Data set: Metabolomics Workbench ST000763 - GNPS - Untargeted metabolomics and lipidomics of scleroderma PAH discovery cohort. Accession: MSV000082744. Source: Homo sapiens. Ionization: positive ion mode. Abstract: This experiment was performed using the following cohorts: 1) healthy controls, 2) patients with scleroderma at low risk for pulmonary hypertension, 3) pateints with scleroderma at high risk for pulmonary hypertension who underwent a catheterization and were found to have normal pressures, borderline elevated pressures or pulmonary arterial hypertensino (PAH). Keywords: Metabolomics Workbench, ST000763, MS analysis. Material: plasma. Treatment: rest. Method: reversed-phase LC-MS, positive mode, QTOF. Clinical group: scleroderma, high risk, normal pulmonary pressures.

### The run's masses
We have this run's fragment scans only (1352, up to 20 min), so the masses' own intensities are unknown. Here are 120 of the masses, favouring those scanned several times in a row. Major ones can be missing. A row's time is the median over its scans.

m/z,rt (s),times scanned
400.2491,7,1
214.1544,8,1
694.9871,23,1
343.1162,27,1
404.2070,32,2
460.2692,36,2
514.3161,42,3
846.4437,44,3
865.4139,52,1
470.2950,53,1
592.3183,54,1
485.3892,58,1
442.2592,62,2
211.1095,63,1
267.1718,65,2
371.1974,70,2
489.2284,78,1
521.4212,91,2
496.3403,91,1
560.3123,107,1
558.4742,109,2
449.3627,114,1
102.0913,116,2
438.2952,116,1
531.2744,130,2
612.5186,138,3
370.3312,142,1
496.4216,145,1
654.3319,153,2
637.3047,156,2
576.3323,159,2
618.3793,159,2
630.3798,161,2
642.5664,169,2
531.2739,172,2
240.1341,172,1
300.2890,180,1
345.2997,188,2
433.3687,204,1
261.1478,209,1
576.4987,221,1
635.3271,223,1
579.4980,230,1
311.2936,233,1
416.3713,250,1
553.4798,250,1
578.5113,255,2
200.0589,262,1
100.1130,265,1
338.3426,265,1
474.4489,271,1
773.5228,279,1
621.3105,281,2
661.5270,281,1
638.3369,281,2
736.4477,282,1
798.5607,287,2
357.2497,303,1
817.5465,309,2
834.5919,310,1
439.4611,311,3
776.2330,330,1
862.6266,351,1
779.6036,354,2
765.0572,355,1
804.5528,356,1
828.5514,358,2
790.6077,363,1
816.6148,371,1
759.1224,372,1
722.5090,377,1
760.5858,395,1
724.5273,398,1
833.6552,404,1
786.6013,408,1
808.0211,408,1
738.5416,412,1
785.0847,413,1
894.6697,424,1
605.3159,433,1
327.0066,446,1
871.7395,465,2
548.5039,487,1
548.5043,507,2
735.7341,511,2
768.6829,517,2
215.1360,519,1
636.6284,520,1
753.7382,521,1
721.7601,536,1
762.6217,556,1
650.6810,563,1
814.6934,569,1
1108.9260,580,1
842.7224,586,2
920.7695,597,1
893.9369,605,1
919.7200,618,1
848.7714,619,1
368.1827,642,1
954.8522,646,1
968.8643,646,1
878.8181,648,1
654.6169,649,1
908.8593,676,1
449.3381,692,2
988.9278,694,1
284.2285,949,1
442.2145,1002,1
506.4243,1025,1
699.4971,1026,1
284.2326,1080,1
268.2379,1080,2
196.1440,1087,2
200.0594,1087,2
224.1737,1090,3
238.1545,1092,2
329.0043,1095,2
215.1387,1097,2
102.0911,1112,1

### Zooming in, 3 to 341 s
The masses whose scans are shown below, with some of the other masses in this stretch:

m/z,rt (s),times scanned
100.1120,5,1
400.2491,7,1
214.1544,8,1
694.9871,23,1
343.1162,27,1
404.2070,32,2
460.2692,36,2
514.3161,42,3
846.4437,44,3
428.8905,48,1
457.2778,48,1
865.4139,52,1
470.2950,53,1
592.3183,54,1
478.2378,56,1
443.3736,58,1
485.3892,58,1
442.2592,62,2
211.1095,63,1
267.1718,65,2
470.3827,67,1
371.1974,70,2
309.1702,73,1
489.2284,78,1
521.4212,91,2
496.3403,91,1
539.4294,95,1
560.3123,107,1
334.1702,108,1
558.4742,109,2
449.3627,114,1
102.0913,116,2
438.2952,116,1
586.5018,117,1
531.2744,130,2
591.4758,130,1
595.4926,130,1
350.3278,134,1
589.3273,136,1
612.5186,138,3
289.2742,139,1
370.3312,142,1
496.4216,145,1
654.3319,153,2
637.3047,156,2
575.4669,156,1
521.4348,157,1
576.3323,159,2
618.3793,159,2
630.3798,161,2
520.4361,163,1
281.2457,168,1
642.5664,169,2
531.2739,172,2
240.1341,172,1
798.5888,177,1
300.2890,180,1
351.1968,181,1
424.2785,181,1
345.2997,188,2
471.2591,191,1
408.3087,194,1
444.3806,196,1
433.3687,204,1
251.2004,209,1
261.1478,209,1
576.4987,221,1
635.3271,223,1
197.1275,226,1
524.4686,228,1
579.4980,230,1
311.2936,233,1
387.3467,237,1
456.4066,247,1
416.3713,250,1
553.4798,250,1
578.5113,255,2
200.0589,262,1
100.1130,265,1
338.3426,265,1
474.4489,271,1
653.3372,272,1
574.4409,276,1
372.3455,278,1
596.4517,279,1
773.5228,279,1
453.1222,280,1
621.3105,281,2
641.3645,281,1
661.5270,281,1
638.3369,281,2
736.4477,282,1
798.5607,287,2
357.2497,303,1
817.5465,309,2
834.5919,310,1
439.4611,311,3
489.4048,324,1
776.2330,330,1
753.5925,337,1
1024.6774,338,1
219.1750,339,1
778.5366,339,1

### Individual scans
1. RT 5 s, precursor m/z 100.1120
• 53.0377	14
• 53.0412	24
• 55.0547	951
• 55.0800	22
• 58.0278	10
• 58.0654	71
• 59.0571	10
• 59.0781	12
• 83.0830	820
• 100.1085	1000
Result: Mass differences fit C2H7N to 55.0547. Small ions: 58.0654 C3H8N+, 55.0547 C4H7+.

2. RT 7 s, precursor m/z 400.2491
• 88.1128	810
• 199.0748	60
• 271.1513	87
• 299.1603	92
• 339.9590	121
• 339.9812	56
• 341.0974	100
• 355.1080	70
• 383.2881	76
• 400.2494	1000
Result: Small ions: 88.1128 C5H14N+. Formula candidates: C24H34NO4+, score 0.10.

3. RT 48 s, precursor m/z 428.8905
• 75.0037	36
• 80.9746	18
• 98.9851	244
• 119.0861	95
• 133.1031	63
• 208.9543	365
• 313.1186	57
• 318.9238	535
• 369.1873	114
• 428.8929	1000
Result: Likely formula C9H15Cl6O4P ([M+H]+, ion C9H16Cl6O4P+).

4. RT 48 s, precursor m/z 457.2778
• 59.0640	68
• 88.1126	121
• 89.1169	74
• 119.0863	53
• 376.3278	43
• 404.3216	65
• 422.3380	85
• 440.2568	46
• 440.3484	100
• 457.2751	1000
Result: Small ions: 119.0863 C9H11+, 88.1126 C5H14N+.

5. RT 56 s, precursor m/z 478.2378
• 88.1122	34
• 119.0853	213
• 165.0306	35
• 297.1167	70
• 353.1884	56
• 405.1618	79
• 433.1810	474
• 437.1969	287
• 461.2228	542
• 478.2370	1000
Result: Mass differences fit C2H7N to 433.1810. Small ions: 119.0853 C9H11+, 88.1122 C5H14N+.

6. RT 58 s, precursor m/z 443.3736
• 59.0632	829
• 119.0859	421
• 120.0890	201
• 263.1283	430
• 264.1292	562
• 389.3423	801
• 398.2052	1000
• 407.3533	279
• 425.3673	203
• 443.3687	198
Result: Mass differences fit 2 H2O to 407.3533, 3 H2O to 389.3423. Small ions: 119.0859 C9H11+.

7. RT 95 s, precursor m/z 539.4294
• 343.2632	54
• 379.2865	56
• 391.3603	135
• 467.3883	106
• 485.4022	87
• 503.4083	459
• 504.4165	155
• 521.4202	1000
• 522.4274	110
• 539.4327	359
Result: Tentative composition C32H59O6+.
Peak formulas, by exact mass: m/z 539.4327 precursor | m/z 522.4274 C32H58O5+• | m/z 521.4202 C32H57O5+ (H2O lost) | m/z 504.4165 C32H56O4+• | m/z 503.4083 C32H55O4+ (2 H2O lost) | m/z 485.4022 C32H53O3+ (3 H2O lost) | m/z 467.3883 C32H51O2+ | m/z 391.3603 C26H47O2+ | m/z 379.2865 C23H39O4+

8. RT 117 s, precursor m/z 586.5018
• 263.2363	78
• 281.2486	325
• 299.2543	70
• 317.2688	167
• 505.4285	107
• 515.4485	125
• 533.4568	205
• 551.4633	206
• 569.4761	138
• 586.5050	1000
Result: Likely formula C34H64O6 ([M+NH4]+, ion C34H68NO6+).
Peak formulas, by exact mass: m/z 586.5050 precursor | m/z 569.4761 C34H65O6+ (NH3 lost) | m/z 533.4568 C34H61O4+ (2 H2O + NH3 lost) | m/z 515.4485 C34H59O3+ | m/z 505.4285 C32H57O4+ | m/z 317.2688 C18H37O4+ | m/z 281.2486 C18H33O2+ | m/z 263.2363 C18H31O+

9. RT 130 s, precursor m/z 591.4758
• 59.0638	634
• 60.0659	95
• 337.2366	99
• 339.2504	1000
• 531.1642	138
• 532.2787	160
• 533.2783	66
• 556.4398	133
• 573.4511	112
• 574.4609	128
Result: Mass differences fit H2O + NH3 to 556.4398.

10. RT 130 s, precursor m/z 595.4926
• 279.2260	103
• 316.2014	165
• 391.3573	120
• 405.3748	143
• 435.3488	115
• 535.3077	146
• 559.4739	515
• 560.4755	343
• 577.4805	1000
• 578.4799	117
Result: The ion is C36H67O6+. Another ion of the same compound would help confirm this.
Peak formulas, by exact mass: m/z 577.4805 C36H65O5+ (H2O lost) | m/z 559.4739 C36H63O4+ (2 H2O lost) | m/z 435.3488 C27H47O4+ | m/z 405.3748 C27H49O2+ | m/z 391.3573 C26H47O2+

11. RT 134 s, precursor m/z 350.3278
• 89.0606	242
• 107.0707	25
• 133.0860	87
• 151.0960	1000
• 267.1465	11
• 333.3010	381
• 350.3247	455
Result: [M+NH4]+ of C19H40O4; a weak lead is 2-[2-(2-tridecoxyethoxy)ethoxy]ethanol, CCCCCCCCCCCCCOCCOCCOCCO or something close to it. Class: Organooxygen compounds.
Peak formulas, by exact mass: m/z 350.3247 precursor | m/z 333.3010 C19H41O4+ (NH3 lost) | m/z 151.0960 C6H15O4+

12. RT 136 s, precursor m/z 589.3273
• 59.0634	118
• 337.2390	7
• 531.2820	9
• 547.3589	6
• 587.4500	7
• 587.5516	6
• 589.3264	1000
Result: Tentative composition C35H45N2O6+. Another ion of the same compound would help confirm this.

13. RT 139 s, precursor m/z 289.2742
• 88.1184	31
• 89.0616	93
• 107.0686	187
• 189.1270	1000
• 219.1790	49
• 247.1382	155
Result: The ion is C17H37O3+. A better scan would help confirm this.

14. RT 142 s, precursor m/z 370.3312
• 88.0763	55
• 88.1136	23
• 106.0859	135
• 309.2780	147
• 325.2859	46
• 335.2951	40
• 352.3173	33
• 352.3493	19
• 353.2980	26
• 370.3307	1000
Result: The ion is C22H44NO3+.
Peak formulas, by exact mass: m/z 370.3307 precursor | m/z 335.2951 C22H39O2+ (H2O + NH3 lost) | m/z 309.2780 C20H37O2+ (C2H7NO lost) | m/z 106.0859 C4H12NO2+ | m/z 88.0763 C4H10NO+

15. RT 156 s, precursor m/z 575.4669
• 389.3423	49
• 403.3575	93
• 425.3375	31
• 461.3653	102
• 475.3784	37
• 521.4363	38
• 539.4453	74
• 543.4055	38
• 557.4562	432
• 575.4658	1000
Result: The ion is C36H63O5+. Another ion of the same compound would help confirm this.
Peak formulas, by exact mass: m/z 575.4658 precursor | m/z 557.4562 C36H61O4+ (H2O lost) | m/z 539.4453 C36H59O3+ (2 H2O lost) | m/z 521.4363 C36H57O2+ (3 H2O lost) | m/z 475.3784 C30H51O4+ | m/z 461.3653 C29H49O4+ | m/z 403.3575 C27H47O2+ | m/z 389.3423 C26H45O2+

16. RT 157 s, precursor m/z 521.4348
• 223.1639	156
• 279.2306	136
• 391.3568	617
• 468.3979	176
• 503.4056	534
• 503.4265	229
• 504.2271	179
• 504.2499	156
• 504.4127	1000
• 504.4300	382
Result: Mass differences fit H2O to 503.4265.

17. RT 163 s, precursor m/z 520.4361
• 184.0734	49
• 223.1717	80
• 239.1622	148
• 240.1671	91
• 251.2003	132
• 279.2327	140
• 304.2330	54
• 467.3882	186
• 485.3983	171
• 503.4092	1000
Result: Formula only (level 4): C32H54O4, [M+NH4]+.
Peak formulas, by exact mass: m/z 503.4092 C32H55O4+ (NH3 lost) | m/z 485.3983 C32H53O3+ (H2O + NH3 lost) | m/z 467.3882 C32H51O2+ (2 H2O + NH3 lost) | m/z 279.2327 C18H31O2+ | m/z 251.2003 C16H27O2+

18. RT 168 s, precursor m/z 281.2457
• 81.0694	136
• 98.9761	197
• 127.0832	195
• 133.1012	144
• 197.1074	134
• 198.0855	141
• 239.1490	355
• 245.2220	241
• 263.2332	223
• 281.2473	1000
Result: Tentative composition C18H33O2+. Possibly formed in the source.

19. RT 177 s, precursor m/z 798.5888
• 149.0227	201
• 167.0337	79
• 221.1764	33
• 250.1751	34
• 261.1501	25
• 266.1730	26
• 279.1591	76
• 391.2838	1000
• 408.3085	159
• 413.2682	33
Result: Likely formula C24H38O4 ([2M+NH4]+, ion C48H80NO8+). Class: Benzene and substituted derivatives. Another ion of the same compound would help confirm this.
Peak formulas, by exact mass: m/z 391.2838 C24H39O4+ | m/z 279.1591 C16H23O4+ | m/z 167.0337 C8H7O4+ | m/z 149.0227 C8H5O3+

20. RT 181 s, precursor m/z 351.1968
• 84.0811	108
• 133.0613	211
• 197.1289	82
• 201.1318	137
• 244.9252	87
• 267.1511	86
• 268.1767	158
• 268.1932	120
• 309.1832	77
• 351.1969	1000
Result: Small ions: 84.0811 C5H10N+.

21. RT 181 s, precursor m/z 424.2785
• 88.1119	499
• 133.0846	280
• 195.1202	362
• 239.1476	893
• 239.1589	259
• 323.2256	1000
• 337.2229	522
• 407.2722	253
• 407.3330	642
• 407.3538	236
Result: Small ions: 88.1119 C5H14N+.

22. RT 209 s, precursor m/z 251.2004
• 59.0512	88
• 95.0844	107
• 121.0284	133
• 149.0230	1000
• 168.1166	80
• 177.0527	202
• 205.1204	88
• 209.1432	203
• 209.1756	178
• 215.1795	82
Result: Not annotated.

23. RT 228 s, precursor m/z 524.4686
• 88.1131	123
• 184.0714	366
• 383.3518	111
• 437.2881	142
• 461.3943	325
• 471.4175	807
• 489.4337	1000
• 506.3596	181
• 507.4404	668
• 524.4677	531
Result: Mass differences fit NH3 to 507.4404, H2O + NH3 to 489.4337. Formula candidates: C32H62NO4+, score 0.87. If C32H62NO4+: fragments: 507.4404 C32H59O4+, 489.4337 C32H57O3+, 471.4175 C32H55O2+, 383.3518 C24H47O3+.

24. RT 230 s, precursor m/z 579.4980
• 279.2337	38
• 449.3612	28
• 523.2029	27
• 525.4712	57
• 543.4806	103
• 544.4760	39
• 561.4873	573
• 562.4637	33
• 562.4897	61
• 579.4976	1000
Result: Formula C36H66O5 ([M+H]+), rings plus double bonds: 4. No structure assigned.
Peak formulas, by exact mass: m/z 579.4976 precursor | m/z 561.4873 C36H65O4+ (H2O lost) | m/z 543.4806 C36H63O3+ (2 H2O lost) | m/z 449.3612 C28H49O4+ | m/z 279.2337 C18H31O2+

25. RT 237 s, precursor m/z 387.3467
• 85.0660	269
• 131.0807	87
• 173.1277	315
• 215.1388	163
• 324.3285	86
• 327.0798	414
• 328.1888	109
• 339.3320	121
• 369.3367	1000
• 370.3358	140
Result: Likely formula C23H46O4 ([M+H]+, ion C23H47O4+). Class: Fatty Acyls.
Peak formulas, by exact mass: m/z 369.3367 C23H45O3+ (H2O lost) | m/z 85.0660 C5H9O+
Ranked candidates for C23H46O4 [M+H]+: [3-hydroxy-2-(hydroxymethyl)-2-methylpropyl] octadecanoate, CCCCCCCCCCCCCCCCCC(=O)OCC(C)(CO)CO 0.34 | something else 0.66

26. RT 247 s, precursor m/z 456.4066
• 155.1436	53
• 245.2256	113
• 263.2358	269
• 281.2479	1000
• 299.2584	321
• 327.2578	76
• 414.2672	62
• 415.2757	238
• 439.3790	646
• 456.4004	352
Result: Likely formula C27H50O4 ([M+NH4]+, ion C27H54NO4+).
Peak formulas, by exact mass: m/z 456.4004 precursor | m/z 439.3790 C27H51O4+ (NH3 lost) | m/z 299.2584 C18H35O3+ | m/z 281.2479 C18H33O2+ | m/z 245.2256 C18H29+ | m/z 155.1436 C10H19O+

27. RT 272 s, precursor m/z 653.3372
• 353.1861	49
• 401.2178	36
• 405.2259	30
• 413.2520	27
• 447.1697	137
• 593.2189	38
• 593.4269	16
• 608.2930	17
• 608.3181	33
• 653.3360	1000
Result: Mass differences fit CH3NO to 608.3181.

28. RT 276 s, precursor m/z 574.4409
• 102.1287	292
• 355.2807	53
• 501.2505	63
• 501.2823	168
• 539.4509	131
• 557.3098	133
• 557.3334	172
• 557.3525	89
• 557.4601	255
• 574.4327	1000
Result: Small ions: 102.1287 C6H16N+.

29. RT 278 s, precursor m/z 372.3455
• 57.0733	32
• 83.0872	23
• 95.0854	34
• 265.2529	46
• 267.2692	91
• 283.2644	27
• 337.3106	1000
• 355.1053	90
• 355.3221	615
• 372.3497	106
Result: Likely formula C22H42O3 ([M+NH4]+, ion C22H46NO3+).
Peak formulas, by exact mass: m/z 372.3497 precursor | m/z 355.3221 C22H43O3+ (NH3 lost) | m/z 337.3106 C22H41O2+ (H2O + NH3 lost) | m/z 267.2692 C18H35O+

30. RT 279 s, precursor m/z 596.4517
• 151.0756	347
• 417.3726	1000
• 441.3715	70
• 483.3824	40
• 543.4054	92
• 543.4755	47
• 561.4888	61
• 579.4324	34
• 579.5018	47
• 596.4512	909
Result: Likely formula C34H58O7 ([M+NH4]+, ion C34H62NO7+). Class: Prenol lipids.
Peak formulas, by exact mass: m/z 596.4512 precursor | m/z 543.4054 C34H55O5+ (2 H2O + NH3 lost) | m/z 417.3726 C28H49O2+ | m/z 151.0756 C9H11O2+
Ranked candidates for C34H58O7 [M+NH4]+: Cc1c(OC2OC(CO)C(O)C(O)C2O)cc2c(c1C)OC(C)(CCCC(C)CCCC(C)CCCC(C)C)CC2 (in silico) 0.08 | Cc1c(C)c2c(c(C3OC(CO)C(O)C(O)C3O)c1O)CCC(C)(CCCC(C)CCCC(C)CCCC(C)C)O2 0.05 | something else 0.87

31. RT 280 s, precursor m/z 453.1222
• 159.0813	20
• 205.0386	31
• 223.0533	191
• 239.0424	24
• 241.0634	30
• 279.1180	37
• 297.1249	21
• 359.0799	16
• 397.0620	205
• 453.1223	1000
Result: Mass differences fit C4H8 to 397.0620. Formula candidates: C22H21N4O5S+, score 0.16.

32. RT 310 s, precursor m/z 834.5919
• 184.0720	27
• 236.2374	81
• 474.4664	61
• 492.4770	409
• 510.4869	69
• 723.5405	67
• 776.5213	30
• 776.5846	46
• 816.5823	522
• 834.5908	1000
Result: Likely formula C44H83NO13 ([M+H]+, ion C44H84NO13+). Class: Sphingolipids.
Peak formulas, by exact mass: m/z 834.5908 precursor | m/z 816.5823 C44H82NO12+ (H2O lost) | m/z 776.5846 C42H82NO11+ (C2H2O2 lost) | m/z 776.5213 C40H74NO13+ (C4H10 lost) | m/z 723.5405 C42H75O9+ | m/z 510.4869 C32H64NO3+ | m/z 492.4770 C32H62NO2+ | m/z 474.4664 C32H60NO+ | m/z 236.2374 C16H30N+

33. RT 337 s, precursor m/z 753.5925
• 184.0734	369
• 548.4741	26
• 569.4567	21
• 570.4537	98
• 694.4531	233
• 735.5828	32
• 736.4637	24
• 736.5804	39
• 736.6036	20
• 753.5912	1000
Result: Likely formula C43H81N2O6P ([M+H]+, ion C43H82N2O6P+).
Peak formulas, by exact mass: m/z 753.5912 precursor | m/z 735.5828 C43H80N2O5P+ (H2O lost) | m/z 184.0734 C5H15NO4P+

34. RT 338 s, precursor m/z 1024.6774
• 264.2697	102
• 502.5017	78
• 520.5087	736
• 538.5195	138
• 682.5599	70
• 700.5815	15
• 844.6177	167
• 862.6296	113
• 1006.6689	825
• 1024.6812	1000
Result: Likely formula C52H97NO18 ([M+H]+, ion C52H98NO18+). Class: Sphingolipids.
Peak formulas, by exact mass: m/z 1024.6812 precursor | m/z 1006.6689 C52H96NO17+ (H2O lost) | m/z 862.6296 C46H88NO13+ | m/z 844.6177 C46H86NO12+ | m/z 682.5599 C40H76NO7+ | m/z 502.5017 C34H64NO+ | m/z 264.2697 C18H34N+
Ranked candidates for C52H97NO18 [M+H]+: CCCCCCCCCCCCCC=CC(O)C(COC1OC(CO)C(OC2OC(CO)C(OC3OC(CO)C(O)C(O)C3O)C(O)C2O)C(O)C1O)NC(=O)CCCCCCCCCCCCCCC 0.27 | iGb3Cer d18:1/16:0, CCCCCCCCCCCCCC=CC(O)C(COC1OC(CO)C(OC2OC(CO)C(O)C(OC3OC(CO)C(O)C(O)C3O)C2O)C(O)C1O)NC(=O)CCCCCCCCCCCCCCC 0.07 | CCCCCCCCCCCCCC=CC(O)C(COC1OC(COC2OC(COC3OC(CO)C(O)C(O)C3O)C(O)C(O)C2O)C(O)C(O)C1O)NC(=O)CCCCCCCCCCCCCCC 0.04 | something else 0.62

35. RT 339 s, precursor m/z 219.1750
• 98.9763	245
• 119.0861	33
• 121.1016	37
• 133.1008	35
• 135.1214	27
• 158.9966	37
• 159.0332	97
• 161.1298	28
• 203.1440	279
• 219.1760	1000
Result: Small ions: 133.1008 C10H13+, 121.1016 C9H13+, 119.0861 C9H11+.

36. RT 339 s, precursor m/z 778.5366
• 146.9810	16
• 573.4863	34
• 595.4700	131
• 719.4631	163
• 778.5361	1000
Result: Tentative composition C42H78NNaO8P+.
Peak formulas, by exact mass: m/z 778.5361 precursor | m/z 719.4631 C39H69NaO8P+ (C3H9N lost) | m/z 146.9810 C2H5NaO4P+

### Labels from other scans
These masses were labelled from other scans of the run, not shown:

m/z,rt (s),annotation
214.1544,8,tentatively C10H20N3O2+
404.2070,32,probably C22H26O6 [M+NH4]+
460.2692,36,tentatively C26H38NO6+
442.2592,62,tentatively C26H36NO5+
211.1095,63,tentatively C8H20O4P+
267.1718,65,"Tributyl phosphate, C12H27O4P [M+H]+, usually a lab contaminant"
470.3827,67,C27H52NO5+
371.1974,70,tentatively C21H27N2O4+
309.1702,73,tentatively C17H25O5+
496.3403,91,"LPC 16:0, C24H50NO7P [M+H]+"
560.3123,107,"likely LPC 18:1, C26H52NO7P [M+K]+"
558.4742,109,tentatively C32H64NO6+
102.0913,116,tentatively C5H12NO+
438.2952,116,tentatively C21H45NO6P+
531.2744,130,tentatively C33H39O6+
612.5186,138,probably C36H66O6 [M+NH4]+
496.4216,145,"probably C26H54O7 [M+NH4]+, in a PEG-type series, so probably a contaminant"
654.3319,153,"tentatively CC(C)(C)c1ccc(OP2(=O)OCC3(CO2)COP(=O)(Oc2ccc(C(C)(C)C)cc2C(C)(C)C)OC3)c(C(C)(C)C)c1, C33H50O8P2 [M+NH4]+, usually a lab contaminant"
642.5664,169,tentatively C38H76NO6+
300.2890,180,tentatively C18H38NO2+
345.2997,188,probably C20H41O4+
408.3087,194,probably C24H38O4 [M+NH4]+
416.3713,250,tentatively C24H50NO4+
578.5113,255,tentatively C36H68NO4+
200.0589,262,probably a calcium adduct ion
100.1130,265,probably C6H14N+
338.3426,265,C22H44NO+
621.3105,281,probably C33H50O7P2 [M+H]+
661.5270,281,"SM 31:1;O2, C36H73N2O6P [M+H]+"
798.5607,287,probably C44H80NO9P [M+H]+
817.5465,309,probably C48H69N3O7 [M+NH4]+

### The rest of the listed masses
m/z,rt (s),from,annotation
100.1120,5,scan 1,unassigned
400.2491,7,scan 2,unassigned
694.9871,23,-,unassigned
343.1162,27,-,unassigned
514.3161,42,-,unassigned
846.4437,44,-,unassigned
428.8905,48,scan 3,probably C9H15Cl6O4P [M+H]+
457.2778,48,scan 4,unassigned
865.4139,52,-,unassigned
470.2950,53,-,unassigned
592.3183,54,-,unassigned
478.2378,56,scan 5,unassigned
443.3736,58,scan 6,unassigned
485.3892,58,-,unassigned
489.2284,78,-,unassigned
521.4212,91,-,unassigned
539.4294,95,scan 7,tentatively C32H59O6+
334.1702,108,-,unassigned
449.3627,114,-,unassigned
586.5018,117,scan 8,probably C34H64O6 [M+NH4]+
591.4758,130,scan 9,unassigned
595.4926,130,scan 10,probably C36H67O6+
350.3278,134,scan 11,"tentatively 2-[2-(2-tridecoxyethoxy)ethoxy]ethanol or an isomer, C19H40O4 [M+NH4]+, usually a lab contaminant"
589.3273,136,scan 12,tentatively C35H45N2O6+
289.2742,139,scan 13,probably C17H37O3+
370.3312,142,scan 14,C22H44NO3+
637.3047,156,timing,"probably [M+H]+ of the molecule that gives 654.3319 (C33H50O8P2), usually a lab contaminant"
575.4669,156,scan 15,probably C36H63O5+
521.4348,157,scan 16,unassigned
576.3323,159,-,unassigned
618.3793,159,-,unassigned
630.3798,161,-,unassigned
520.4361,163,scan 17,probably C32H54O4 [M+NH4]+
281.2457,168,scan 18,tentatively C18H33O2+
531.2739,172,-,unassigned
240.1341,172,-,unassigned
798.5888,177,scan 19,probably C24H38O4 [2M+NH4]+
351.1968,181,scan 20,unassigned
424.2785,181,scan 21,unassigned
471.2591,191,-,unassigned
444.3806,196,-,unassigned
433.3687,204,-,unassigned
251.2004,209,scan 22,unassigned
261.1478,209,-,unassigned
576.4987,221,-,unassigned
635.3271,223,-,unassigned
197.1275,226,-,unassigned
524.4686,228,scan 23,unassigned
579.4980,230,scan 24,probably C36H66O5 [M+H]+
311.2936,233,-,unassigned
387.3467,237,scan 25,probably C23H46O4 [M+H]+
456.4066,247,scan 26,probably C27H50O4 [M+NH4]+
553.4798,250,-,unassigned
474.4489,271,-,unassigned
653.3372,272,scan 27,unassigned
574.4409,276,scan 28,unassigned
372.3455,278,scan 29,probably C22H42O3 [M+NH4]+
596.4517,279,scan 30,probably C34H58O7 [M+NH4]+
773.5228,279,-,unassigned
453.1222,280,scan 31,unassigned
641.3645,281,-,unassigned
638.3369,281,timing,probably [M+NH4]+ of the molecule that gives 621.3105 (C33H50O7P2)
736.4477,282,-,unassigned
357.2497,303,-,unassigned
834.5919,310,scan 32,probably C44H83NO13 [M+H]+
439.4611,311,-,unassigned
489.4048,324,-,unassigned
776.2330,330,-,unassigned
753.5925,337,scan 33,probably C43H81N2O6P [M+H]+
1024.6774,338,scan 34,probably C52H97NO18 [M+H]+
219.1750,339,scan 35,unassigned
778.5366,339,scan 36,tentatively C42H78NNaO8P+

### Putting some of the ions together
- At 153 s, 2 masses probably come from one molecule, tentatively CC(C)(C)c1ccc(OP2(=O)OCC3(CO2)COP(=O)(Oc2ccc(C(C)(C)C)cc2C(C)(C)C)OC3)c(C(C)(C)C)c1 (C33H50O8P2), usually a lab contaminant: 654.3319 [M+NH4]+ and 637.3047 [M+H]+.
- At 281 s, 2 masses probably come from one molecule, C33H50O7P2: 621.3105 [M+H]+ and 638.3369 [M+NH4]+.